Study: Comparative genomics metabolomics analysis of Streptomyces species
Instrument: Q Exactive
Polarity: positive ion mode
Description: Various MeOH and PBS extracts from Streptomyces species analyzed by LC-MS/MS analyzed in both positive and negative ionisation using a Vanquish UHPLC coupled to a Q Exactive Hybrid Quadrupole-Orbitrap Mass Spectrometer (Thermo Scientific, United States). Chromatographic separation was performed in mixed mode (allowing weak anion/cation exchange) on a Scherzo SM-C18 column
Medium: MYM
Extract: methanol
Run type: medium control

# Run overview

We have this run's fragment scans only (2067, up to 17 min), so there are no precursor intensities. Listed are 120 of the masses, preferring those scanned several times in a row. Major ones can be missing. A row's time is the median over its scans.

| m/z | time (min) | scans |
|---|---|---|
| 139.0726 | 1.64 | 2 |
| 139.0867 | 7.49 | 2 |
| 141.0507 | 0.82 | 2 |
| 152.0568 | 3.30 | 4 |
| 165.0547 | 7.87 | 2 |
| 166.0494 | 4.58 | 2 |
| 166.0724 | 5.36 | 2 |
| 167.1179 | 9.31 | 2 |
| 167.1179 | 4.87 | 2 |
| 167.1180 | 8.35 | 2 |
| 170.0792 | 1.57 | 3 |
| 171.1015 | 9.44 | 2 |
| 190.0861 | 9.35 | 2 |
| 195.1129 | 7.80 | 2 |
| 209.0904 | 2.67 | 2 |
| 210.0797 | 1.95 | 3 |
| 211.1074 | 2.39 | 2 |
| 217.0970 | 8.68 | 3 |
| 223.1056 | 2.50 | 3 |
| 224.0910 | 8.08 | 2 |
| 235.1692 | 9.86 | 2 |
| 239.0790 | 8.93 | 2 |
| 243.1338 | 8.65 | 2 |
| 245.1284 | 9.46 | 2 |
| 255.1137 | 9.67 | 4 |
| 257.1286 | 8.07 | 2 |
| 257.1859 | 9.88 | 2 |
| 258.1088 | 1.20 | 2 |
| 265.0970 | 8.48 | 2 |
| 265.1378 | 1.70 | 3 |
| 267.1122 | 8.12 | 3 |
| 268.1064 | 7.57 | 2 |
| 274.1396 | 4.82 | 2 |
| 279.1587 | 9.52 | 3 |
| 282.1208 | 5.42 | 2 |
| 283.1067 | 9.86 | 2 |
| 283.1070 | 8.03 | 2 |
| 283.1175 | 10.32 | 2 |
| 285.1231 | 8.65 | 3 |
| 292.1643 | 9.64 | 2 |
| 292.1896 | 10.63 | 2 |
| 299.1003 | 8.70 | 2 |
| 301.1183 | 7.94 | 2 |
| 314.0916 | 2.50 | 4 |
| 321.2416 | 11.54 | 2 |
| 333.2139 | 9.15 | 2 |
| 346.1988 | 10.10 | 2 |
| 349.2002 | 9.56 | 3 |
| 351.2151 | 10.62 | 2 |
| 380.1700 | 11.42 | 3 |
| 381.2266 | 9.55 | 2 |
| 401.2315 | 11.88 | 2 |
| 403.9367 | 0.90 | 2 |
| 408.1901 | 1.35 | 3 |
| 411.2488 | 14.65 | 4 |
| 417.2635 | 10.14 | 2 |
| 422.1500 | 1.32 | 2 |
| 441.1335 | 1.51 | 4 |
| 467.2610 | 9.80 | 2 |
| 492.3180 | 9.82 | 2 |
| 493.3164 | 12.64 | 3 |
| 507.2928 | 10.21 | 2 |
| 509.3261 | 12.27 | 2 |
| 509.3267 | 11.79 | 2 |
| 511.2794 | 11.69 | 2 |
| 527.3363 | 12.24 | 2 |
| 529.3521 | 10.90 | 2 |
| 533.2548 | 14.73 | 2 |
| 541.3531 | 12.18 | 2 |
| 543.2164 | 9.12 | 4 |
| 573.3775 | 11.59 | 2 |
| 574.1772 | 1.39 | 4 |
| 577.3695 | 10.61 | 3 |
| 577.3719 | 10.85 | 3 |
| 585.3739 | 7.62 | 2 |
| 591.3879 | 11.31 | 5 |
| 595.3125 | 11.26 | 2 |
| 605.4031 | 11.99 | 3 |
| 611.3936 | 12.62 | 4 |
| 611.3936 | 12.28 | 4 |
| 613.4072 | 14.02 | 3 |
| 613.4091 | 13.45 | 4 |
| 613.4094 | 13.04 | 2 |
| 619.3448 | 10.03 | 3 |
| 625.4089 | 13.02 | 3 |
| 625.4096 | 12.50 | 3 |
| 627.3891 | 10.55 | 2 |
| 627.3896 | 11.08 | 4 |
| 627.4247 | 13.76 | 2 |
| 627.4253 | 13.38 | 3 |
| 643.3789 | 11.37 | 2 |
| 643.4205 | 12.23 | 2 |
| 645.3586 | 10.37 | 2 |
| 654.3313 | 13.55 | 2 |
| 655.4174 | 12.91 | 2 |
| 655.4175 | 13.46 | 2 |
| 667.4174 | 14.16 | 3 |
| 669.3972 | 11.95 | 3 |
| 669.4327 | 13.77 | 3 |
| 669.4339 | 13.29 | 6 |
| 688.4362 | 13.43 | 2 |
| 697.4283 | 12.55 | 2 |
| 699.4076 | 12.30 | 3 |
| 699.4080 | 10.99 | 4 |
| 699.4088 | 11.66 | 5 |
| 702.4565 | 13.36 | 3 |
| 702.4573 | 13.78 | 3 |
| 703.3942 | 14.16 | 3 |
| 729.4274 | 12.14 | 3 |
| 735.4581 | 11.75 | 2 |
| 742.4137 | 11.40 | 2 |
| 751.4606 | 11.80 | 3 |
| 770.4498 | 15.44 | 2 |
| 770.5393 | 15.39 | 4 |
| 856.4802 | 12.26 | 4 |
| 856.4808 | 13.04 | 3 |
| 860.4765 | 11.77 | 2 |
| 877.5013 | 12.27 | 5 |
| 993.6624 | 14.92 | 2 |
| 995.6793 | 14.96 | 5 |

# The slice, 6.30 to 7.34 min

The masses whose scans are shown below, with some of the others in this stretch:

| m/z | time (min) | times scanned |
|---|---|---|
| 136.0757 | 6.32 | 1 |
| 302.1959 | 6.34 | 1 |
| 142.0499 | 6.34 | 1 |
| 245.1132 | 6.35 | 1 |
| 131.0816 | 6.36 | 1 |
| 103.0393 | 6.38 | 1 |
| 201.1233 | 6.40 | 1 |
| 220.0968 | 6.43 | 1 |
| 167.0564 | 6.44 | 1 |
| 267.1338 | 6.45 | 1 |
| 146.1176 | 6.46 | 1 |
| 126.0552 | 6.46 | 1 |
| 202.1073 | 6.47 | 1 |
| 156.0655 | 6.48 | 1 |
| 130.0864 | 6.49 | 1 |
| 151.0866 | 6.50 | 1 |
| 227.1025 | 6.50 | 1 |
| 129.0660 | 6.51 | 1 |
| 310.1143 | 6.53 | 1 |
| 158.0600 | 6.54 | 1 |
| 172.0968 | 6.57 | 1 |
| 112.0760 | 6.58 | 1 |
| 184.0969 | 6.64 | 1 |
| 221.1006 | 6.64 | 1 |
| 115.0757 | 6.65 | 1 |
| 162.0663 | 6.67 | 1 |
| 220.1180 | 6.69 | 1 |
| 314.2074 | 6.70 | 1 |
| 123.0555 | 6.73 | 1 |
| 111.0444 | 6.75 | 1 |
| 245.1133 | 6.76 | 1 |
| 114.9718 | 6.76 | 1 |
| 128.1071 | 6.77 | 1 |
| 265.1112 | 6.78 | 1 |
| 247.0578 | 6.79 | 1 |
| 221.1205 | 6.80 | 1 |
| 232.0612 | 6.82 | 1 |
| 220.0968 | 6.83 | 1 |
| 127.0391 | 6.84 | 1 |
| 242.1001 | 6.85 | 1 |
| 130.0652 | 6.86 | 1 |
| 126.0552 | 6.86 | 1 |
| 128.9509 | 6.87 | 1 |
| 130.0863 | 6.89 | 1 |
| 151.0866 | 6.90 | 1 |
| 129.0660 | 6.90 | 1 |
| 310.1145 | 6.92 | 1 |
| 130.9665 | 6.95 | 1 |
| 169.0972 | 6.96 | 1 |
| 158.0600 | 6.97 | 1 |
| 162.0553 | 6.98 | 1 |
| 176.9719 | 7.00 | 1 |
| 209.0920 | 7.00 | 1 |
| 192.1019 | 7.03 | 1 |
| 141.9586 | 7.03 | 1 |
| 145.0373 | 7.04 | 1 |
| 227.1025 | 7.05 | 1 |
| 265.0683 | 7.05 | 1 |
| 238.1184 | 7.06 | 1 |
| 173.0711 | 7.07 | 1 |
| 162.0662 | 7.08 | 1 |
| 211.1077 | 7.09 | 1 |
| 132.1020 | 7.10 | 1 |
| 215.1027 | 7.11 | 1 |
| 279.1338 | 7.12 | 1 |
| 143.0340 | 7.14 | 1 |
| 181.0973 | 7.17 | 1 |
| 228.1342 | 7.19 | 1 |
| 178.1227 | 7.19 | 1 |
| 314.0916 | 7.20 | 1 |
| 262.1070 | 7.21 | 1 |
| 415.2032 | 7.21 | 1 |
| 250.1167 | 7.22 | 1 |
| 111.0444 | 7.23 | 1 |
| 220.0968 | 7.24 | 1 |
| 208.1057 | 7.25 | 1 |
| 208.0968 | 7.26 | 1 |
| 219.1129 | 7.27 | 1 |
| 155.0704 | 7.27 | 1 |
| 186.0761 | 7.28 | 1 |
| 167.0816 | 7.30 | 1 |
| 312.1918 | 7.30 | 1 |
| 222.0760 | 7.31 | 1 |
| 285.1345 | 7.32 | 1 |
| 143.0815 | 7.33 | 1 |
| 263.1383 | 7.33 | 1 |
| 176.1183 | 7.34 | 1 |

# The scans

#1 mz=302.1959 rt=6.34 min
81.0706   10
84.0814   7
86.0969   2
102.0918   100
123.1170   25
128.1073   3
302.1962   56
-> Tentatively CC1(C)CC(OC(=O)CCC(=O)O)CC(C)(C)N1CCO (C15H27NO5, [M+H]+).
Peak formulas, by exact mass:
  302.1962: C15H28NO5+ precursor
  123.1170: C9H15+
  102.0918: C5H12NO+
  84.0814: C5H10N+
  81.0706: C6H9+
Candidates for C15H27NO5 [M+H]+, with the chance of each:
  CC1(C)CC(OC(=O)CCC(=O)O)CC(C)(C)N1CCO: 55%
  CC1(C)CC(O)CC(C)(C)N1CCOC(=O)CCC(=O)O: 7%
  CCON1C(C)(C)CC(OC(=O)CCC(=O)O)CC1(C)C: 3%
  other: 35%

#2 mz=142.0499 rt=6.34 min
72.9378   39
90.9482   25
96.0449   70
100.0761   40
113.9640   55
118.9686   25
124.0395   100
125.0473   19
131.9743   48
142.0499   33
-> C6H8NO3+; most likely C6H7NO3 as [M+H]+. No structure assigned.

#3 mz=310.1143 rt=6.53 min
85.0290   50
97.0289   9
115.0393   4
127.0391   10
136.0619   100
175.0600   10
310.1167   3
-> C12H16N5O5+; most likely C12H15N5O5 as [M+H]+. No structure assigned.
Peak formulas, by exact mass:
  310.1167: C12H16N5O5+ precursor
  175.0600: C7H11O5+
  136.0619: C5H6N5+
  127.0391: C6H7O3+
  115.0393: C5H7O3+
  97.0289: C5H5O2+
  85.0290: C4H5O2+
Candidates for C12H15N5O5 [M+H]+, with the chance of each:
  CC(=O)OC1C(O)C(CO)OC1n1cnc2c(N)ncnc21: 24%
  CC(=O)OC1C(CO)OC(n2cnc3c(N)ncnc32)C1O: 16%
  other: 60%

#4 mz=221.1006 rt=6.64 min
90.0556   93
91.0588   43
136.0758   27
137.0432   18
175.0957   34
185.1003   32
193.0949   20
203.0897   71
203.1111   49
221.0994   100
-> Composition C12H14NO3+; not identified further. The selected precursor is its M+1 isotope peak.

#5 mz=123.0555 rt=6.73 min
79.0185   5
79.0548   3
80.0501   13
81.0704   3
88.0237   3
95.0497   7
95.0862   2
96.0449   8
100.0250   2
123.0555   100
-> [M+H]+ of C6H6N2O, probably Nicotinamide, NC(=O)c1cccnc1. Class: Pyridines and derivatives.
Peak formulas, by exact mass:
  123.0555: C6H7N2O+ precursor
  96.0449: C5H6NO+ (HCN lost)
  80.0501: C5H6N+ (HNCO lost)
  79.0185: C5H3O+ (CH4N2 lost)
Candidates for C6H6N2O [M+H]+, with the chance of each:
  Nicotinamide, NC(=O)c1cccnc1: 83%
  other: 17%

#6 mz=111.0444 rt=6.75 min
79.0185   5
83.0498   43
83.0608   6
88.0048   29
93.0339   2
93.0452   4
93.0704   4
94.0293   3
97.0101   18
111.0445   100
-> Ion formula probably C6H7O2+.

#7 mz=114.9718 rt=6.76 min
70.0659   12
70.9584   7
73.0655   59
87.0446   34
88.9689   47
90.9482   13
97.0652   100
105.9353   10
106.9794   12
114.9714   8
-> Likely iron adduct ion: FeC2H5NO+. A better scan would help confirm this.

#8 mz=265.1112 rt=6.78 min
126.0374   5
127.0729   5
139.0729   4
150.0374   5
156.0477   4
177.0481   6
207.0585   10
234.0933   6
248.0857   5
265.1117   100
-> Precursor loses NH3 to 248.0857. Candidate ion formulas, none certain: C12H17N4OS+, score 0.79. Top candidate: [M+H]+ of C12H16N4OS. Under C12H17N4OS+: fragments: 248.0857 C12H14N3OS+, 207.0585 C10H11N2OS+, 177.0481 C9H9N2S+, 156.0477 C7H10NOS+, 150.0374 C8H8NS+, 126.0374 C6H8NS+. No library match.

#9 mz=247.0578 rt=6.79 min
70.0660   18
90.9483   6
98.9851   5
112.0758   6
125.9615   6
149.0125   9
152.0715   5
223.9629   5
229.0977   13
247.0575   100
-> Fragments with one fitting formula: 112.0758 C6H10NO+. No confident formula. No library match.

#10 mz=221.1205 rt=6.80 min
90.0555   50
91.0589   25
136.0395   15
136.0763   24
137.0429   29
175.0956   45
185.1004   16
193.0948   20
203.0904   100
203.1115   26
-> Ion formula probably C9H18NO5+. The selected precursor is its M+1 isotope peak.

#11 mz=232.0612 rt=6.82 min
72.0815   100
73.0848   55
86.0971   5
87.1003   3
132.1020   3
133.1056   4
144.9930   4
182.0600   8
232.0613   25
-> [M+Na]+ of C7H15NO4S, probably 3[N-Morpholino]propane sulfonic acid, O=S(=O)(O)CCCN1CCOCC1. A better scan would help confirm this.
Peak formulas, by exact mass:
  232.0613: C7H15NNaO4S+ precursor
  86.0971: C5H12N+
  72.0815: C4H10N+
Candidates for C7H15NO4S [M+Na]+, with the chance of each:
  3[N-Morpholino]propane sulfonic acid, O=S(=O)(O)CCCN1CCOCC1: 81%
  other: 19%

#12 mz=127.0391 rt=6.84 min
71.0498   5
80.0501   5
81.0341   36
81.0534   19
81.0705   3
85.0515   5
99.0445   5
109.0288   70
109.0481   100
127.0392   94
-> Composition C6H7O3+; not identified further.

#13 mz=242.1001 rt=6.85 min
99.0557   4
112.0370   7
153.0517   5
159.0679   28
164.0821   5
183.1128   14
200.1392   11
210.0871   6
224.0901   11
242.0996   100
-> Composition C9H17NNaO5+; not identified further. A better scan would help confirm this.

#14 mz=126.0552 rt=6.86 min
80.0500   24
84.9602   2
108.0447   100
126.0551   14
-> C6H8NO2+; most likely C6H7NO2 as [M+H]+. No structure assigned.
Peak formulas, by exact mass:
  126.0551: C6H8NO2+ precursor
  108.0447: C6H6NO+ (H2O lost)
  80.0500: C5H6N+ (CH2O2 lost)

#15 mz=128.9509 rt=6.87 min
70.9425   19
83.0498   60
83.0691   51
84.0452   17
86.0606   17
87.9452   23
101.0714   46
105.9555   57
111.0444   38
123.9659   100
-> No confident formula. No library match.

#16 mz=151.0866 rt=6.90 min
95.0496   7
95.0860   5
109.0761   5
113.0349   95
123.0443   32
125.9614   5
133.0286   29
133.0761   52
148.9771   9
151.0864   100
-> Composition C8H11N2O+; not identified further.

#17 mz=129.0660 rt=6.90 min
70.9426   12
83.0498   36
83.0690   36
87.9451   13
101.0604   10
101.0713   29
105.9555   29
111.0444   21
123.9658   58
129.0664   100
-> C5H9N2O2+; most likely C5H8N2O2 as [M+H]+. No structure assigned.

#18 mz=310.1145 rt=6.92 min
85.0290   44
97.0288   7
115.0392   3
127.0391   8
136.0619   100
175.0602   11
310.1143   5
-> C12H16N5O5+; most likely C12H15N5O5 as [M+H]+. No structure assigned.
Peak formulas, by exact mass:
  310.1143: C12H16N5O5+ precursor
  175.0602: C7H11O5+
  136.0619: C5H6N5+
  127.0391: C6H7O3+
  97.0288: C5H5O2+
  85.0290: C4H5O2+
Candidates for C12H15N5O5 [M+H]+, with the chance of each:
  CC(=O)OC1C(O)C(CO)OC1n1cnc2c(N)ncnc21: 24%
  CC(=O)OC1C(CO)OC(n2cnc3c(N)ncnc32)C1O: 16%
  other: 60%

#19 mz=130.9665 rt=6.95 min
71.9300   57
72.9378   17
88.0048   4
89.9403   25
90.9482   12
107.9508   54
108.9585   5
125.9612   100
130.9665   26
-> Reads as inorganic or metal-containing ion.

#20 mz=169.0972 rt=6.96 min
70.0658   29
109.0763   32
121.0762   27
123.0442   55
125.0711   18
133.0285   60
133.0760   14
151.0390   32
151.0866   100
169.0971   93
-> C8H13N2O2+; most likely C8H12N2O2 as [M+H]+. No structure assigned.
Peak formulas, by exact mass:
  169.0971: C8H13N2O2+ precursor
  151.0866: C8H11N2O+ (H2O lost)
  133.0760: C8H9N2+ (2 H2O lost)
  125.0711: C6H9N2O+ (C2H4O lost)
  123.0442: C7H7O2+ (CH6N2 lost)
  121.0762: C7H9N2+ (CH4O2 lost)
  109.0763: C6H9N2+ (C2H4O2 lost)
  70.0658: C4H8N+ (C4H5NO2 lost)

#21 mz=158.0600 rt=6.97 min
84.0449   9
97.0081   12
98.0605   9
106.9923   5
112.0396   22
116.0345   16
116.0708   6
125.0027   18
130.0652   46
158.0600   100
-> Ion formula probably C10H8NO+.

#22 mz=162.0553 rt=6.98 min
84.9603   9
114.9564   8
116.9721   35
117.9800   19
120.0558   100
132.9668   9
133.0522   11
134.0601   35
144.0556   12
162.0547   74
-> Ion formula probably C9H8NO2+. A better scan would help confirm this.

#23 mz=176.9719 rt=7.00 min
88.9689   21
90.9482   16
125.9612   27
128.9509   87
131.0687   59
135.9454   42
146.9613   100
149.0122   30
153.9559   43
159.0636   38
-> Reads as inorganic or metal-containing ion.

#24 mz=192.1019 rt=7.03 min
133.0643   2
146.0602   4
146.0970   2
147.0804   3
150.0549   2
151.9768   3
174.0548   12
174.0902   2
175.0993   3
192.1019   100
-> Composition C11H14NO2+; not identified further.
Peak formulas, by exact mass:
  192.1019: C11H14NO2+ precursor
  175.0993: C11H13NO+•
  150.0549: C8H8NO2+ (C3H6 lost)
  147.0804: C10H11O+ (CH3NO lost)
  146.0970: C10H12N+ (CH2O2 lost)
  146.0602: C9H8NO+ (C2H6O lost)
  133.0643: C9H9O+ (C2H5NO lost)

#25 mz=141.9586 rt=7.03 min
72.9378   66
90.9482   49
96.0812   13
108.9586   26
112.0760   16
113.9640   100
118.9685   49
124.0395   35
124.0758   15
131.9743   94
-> Reads as inorganic or metal-containing ion.

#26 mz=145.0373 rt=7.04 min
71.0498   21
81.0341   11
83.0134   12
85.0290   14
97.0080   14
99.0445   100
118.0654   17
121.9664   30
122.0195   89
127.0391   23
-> Composition C6H6N2NaO+; not identified further. This ion alone may not settle the call. Much of the strong signal is not assigned to this ion.

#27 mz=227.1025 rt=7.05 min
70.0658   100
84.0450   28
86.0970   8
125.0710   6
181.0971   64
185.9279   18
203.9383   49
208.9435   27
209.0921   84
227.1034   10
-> [M+H]+ of C10H14N2O4; a weak lead is Cyclo(Pro-Glu), O=C(O)CCC1NC(=O)C2CCCN2C1=O or something close to it. Class: Carboxylic acids and derivatives.
Peak formulas, by exact mass:
  227.1034: C10H15N2O4+ precursor
  209.0921: C10H13N2O3+ (H2O lost)
  181.0971: C9H13N2O2+ (CH2O2 lost)
  125.0710: C6H9N2O+
  86.0970: C5H12N+
  84.0450: C4H6NO+
  70.0658: C4H8N+

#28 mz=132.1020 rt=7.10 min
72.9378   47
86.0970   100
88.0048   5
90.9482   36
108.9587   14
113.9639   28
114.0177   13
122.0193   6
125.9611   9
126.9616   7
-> [M+H]+ of C6H13NO2; a weak lead is Leucine, CC(C)CC(N)C(=O)O or something close to it. Much of the strong signal is not assigned to this ion.

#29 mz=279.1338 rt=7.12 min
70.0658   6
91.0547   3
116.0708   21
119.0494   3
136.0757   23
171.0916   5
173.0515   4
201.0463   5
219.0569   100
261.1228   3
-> Ion formula probably C14H19N2O4+.

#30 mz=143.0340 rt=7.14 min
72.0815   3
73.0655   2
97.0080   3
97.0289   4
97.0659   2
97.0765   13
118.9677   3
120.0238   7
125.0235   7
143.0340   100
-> C6H7O4+; most likely C6H6O4 as [M+H]+. No structure assigned.

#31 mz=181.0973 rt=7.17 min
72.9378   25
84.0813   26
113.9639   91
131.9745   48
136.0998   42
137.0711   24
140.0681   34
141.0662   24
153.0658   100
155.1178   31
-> Ion formula probably C9H13N2O2+.
Peak formulas, by exact mass:
  153.0658: C7H9N2O2+ (C2H4 lost)
  141.0662: C6H9N2O2+ (C3H4 lost)
  137.0711: C7H9N2O+ (C2H4O lost)
  136.0998: C8H12N2+•
  84.0813: C5H10N+ (C4H3NO2 lost)

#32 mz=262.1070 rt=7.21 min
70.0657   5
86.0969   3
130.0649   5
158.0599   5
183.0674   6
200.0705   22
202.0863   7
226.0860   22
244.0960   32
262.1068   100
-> C14H16NO4+; most likely C14H15NO4 as [M+H]+. No structure assigned.
Peak formulas, by exact mass:
  262.1068: C14H16NO4+ precursor
  226.0860: C14H12NO2+ (2 H2O lost)
  202.0863: C12H12NO2+ (C2H4O2 lost)
  200.0705: C12H10NO2+ (C2H6O2 lost)
  183.0674: C12H9NO+•
  158.0599: C10H8NO+
  130.0649: C9H8N+
  70.0657: C4H8N+

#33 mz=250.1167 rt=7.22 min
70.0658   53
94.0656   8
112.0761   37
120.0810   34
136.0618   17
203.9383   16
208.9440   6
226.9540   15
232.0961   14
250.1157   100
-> C10H17N3NaO3+; most likely C10H17N3O3 as [M+Na]+. No structure assigned. This ion alone may not settle the call.
Peak formulas, by exact mass:
  250.1157: C10H17N3NaO3+ precursor
  120.0810: C8H10N+
  112.0761: C6H10NO+
  94.0656: C6H8N+
  70.0658: C4H8N+

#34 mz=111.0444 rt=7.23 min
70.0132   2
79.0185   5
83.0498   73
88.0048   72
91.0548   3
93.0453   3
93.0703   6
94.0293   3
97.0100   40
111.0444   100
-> Ion formula probably C6H7O2+.

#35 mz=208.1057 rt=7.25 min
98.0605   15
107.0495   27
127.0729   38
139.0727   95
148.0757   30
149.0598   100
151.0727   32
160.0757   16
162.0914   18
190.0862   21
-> Fragments with one fitting formula: 98.0605 C5H8NO+. No confident formula. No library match.

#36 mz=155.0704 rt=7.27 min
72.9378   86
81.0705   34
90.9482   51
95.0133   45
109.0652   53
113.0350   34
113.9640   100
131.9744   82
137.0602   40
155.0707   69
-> Composition C8H11O3+; not identified further. Much of the strong signal is not assigned to this ion.

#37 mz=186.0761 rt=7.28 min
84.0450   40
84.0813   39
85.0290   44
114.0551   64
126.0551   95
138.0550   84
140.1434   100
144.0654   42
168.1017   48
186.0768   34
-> Composition C8H12NO4+; not identified further.
Peak formulas, by exact mass:
  186.0768: C8H12NO4+ precursor
  144.0654: C6H10NO3+ (C2H2O lost)
  138.0550: C7H8NO2+ (CH4O2 lost)
  126.0551: C6H8NO2+ (C2H4O2 lost)
  114.0551: C5H8NO2+ (C3H4O2 lost)
  85.0290: C4H5O2+
  84.0813: C5H10N+
  84.0450: C4H6NO+

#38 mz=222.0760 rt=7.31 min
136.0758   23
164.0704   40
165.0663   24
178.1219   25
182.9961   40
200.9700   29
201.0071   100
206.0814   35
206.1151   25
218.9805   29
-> Composition C11H12NO4+; not identified further. A better scan would help confirm this. Much of the strong signal is not assigned to this ion.

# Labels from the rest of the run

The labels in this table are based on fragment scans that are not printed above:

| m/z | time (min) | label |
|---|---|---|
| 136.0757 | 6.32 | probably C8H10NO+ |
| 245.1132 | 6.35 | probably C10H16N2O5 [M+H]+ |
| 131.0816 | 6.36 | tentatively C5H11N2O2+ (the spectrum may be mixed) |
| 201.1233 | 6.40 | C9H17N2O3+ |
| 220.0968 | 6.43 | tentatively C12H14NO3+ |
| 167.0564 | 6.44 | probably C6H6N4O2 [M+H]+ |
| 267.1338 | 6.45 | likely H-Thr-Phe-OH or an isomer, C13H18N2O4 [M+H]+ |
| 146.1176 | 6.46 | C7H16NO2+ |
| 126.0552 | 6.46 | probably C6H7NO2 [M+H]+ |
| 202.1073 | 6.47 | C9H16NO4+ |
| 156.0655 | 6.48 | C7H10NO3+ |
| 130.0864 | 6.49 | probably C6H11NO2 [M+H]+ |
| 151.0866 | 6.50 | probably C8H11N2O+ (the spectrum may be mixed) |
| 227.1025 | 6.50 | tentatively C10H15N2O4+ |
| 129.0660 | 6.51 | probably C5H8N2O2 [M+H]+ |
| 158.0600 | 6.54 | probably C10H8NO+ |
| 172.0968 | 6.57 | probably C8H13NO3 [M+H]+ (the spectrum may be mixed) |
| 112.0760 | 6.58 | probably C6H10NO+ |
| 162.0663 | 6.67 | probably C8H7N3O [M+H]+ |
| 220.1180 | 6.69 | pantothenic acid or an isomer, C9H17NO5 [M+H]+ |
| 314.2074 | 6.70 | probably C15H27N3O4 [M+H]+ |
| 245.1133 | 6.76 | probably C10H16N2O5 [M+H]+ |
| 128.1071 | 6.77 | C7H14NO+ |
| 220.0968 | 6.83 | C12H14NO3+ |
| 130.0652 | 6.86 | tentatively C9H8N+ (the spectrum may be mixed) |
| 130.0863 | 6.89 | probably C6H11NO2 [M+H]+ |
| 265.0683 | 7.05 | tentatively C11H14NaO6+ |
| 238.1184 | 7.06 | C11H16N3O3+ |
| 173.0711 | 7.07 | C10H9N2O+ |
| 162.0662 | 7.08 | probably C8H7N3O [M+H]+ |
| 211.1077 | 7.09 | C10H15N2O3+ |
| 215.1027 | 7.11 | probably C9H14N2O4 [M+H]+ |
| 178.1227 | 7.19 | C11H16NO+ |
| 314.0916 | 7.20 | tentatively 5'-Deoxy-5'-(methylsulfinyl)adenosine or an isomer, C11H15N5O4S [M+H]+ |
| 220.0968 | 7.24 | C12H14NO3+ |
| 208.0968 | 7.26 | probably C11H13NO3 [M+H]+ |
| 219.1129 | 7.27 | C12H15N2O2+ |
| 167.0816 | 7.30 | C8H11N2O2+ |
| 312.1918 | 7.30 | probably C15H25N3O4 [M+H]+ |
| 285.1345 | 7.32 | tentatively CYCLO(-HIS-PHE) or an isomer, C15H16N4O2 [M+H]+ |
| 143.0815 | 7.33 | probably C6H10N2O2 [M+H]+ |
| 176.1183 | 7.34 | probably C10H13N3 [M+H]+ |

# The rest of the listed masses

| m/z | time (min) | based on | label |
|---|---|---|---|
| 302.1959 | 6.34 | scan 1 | tentatively CC1(C)CC(OC(=O)CCC(=O)O)CC(C)(C)N1CCO, C15H27NO5 [M+H]+, usually a lab contaminant |
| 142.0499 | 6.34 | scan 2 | probably C6H7NO3 [M+H]+ |
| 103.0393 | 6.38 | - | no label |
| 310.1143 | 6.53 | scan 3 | probably C12H15N5O5 [M+H]+ |
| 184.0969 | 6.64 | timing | probably [M+H-2H2O]+ of the molecule that gives 220.1180 (pantothenic acid or an isomer) |
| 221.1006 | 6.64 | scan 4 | perhaps an isotope peak of C12H14NO3+ |
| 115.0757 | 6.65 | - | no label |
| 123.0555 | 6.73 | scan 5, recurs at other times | likely Nicotinamide, C6H6N2O [M+H]+ (perhaps background, or a peak's tail) |
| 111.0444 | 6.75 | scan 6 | tentatively C6H7O2+ |
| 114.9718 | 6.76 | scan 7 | probably an iron adduct ion |
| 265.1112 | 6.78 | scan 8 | no label |
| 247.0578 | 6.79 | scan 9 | no label |
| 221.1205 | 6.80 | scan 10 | perhaps an isotope peak of C9H18NO5+ |
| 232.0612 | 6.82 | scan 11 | likely 3[N-Morpholino]propane sulfonic acid, C7H15NO4S [M+Na]+, usually a lab contaminant |
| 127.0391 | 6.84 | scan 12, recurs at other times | probably C6H7O3+ (perhaps background, or a peak's tail) |
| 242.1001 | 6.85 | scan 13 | probably C9H17NNaO5+ |
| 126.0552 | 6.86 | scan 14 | probably C6H7NO2 [M+H]+ |
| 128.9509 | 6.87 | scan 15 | no label |
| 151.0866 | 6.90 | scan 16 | probably C8H11N2O+ |
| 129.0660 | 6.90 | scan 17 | probably C5H8N2O2 [M+H]+ |
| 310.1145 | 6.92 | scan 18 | probably C12H15N5O5 [M+H]+ |
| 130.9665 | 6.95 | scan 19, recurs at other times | probably an inorganic or metal-containing ion (perhaps background, or a peak's tail) |
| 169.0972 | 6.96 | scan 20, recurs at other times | probably C8H12N2O2 [M+H]+ (perhaps background, or a peak's tail) |
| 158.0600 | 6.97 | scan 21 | tentatively C10H8NO+ |
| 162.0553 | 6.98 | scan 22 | tentatively C9H8NO2+ |
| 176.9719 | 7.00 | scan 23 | probably an inorganic or metal-containing ion |
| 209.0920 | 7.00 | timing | probably [M+H-H2O]+ of the molecule that gives 227.1025 (tentatively Cyclo(Pro-Glu) or an isomer) |
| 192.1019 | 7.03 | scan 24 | C11H14NO2+ |
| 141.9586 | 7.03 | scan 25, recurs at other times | probably an inorganic or metal-containing ion (perhaps background, or a peak's tail) |
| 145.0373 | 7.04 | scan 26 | probably C6H6N2NaO+ (the spectrum may be mixed) |
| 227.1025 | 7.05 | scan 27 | tentatively Cyclo(Pro-Glu) or an isomer, C10H14N2O4 [M+H]+ |
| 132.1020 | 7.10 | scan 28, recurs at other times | tentatively Leucine or an isomer, C6H13NO2 [M+H]+ (the spectrum may be mixed) (perhaps background, or a peak's tail) |
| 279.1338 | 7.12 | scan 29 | tentatively C14H19N2O4+ |
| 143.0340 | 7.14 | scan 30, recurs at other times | probably C6H6O4 [M+H]+ (perhaps background, or a peak's tail) |
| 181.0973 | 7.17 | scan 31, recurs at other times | tentatively C9H13N2O2+ (perhaps background, or a peak's tail) |
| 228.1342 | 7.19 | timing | probably [M+H]+ of the molecule that gives 250.1167 (C10H17N3O3) |
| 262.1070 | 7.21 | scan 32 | probably C14H15NO4 [M+H]+ |
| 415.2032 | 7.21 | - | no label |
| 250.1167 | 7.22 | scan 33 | probably C10H17N3O3 [M+Na]+ |
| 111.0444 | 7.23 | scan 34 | tentatively C6H7O2+ |
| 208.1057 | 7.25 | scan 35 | no label |
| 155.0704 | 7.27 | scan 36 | probably C8H11O3+ (the spectrum may be mixed) |
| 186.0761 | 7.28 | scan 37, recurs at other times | C8H12NO4+ (perhaps background, or a peak's tail) |
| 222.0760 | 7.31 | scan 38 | probably C11H12NO4+ (the spectrum may be mixed) |
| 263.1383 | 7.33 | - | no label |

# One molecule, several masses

- At 6.69 min, 2 masses probably come from one molecule, pantothenic acid or an isomer (C9H17NO5): 220.1180 [M+H]+ and 184.0969 [M+H-2H2O]+.
- At 7.05 min, 2 masses probably come from one molecule, tentatively Cyclo(Pro-Glu) or an isomer (C10H14N2O4): 227.1025 [M+H]+ and 209.0920 [M+H-H2O]+.
- At 7.22 min, 2 masses probably come from one molecule, C10H17N3O3: 250.1167 [M+Na]+ and 228.1342 [M+H]+.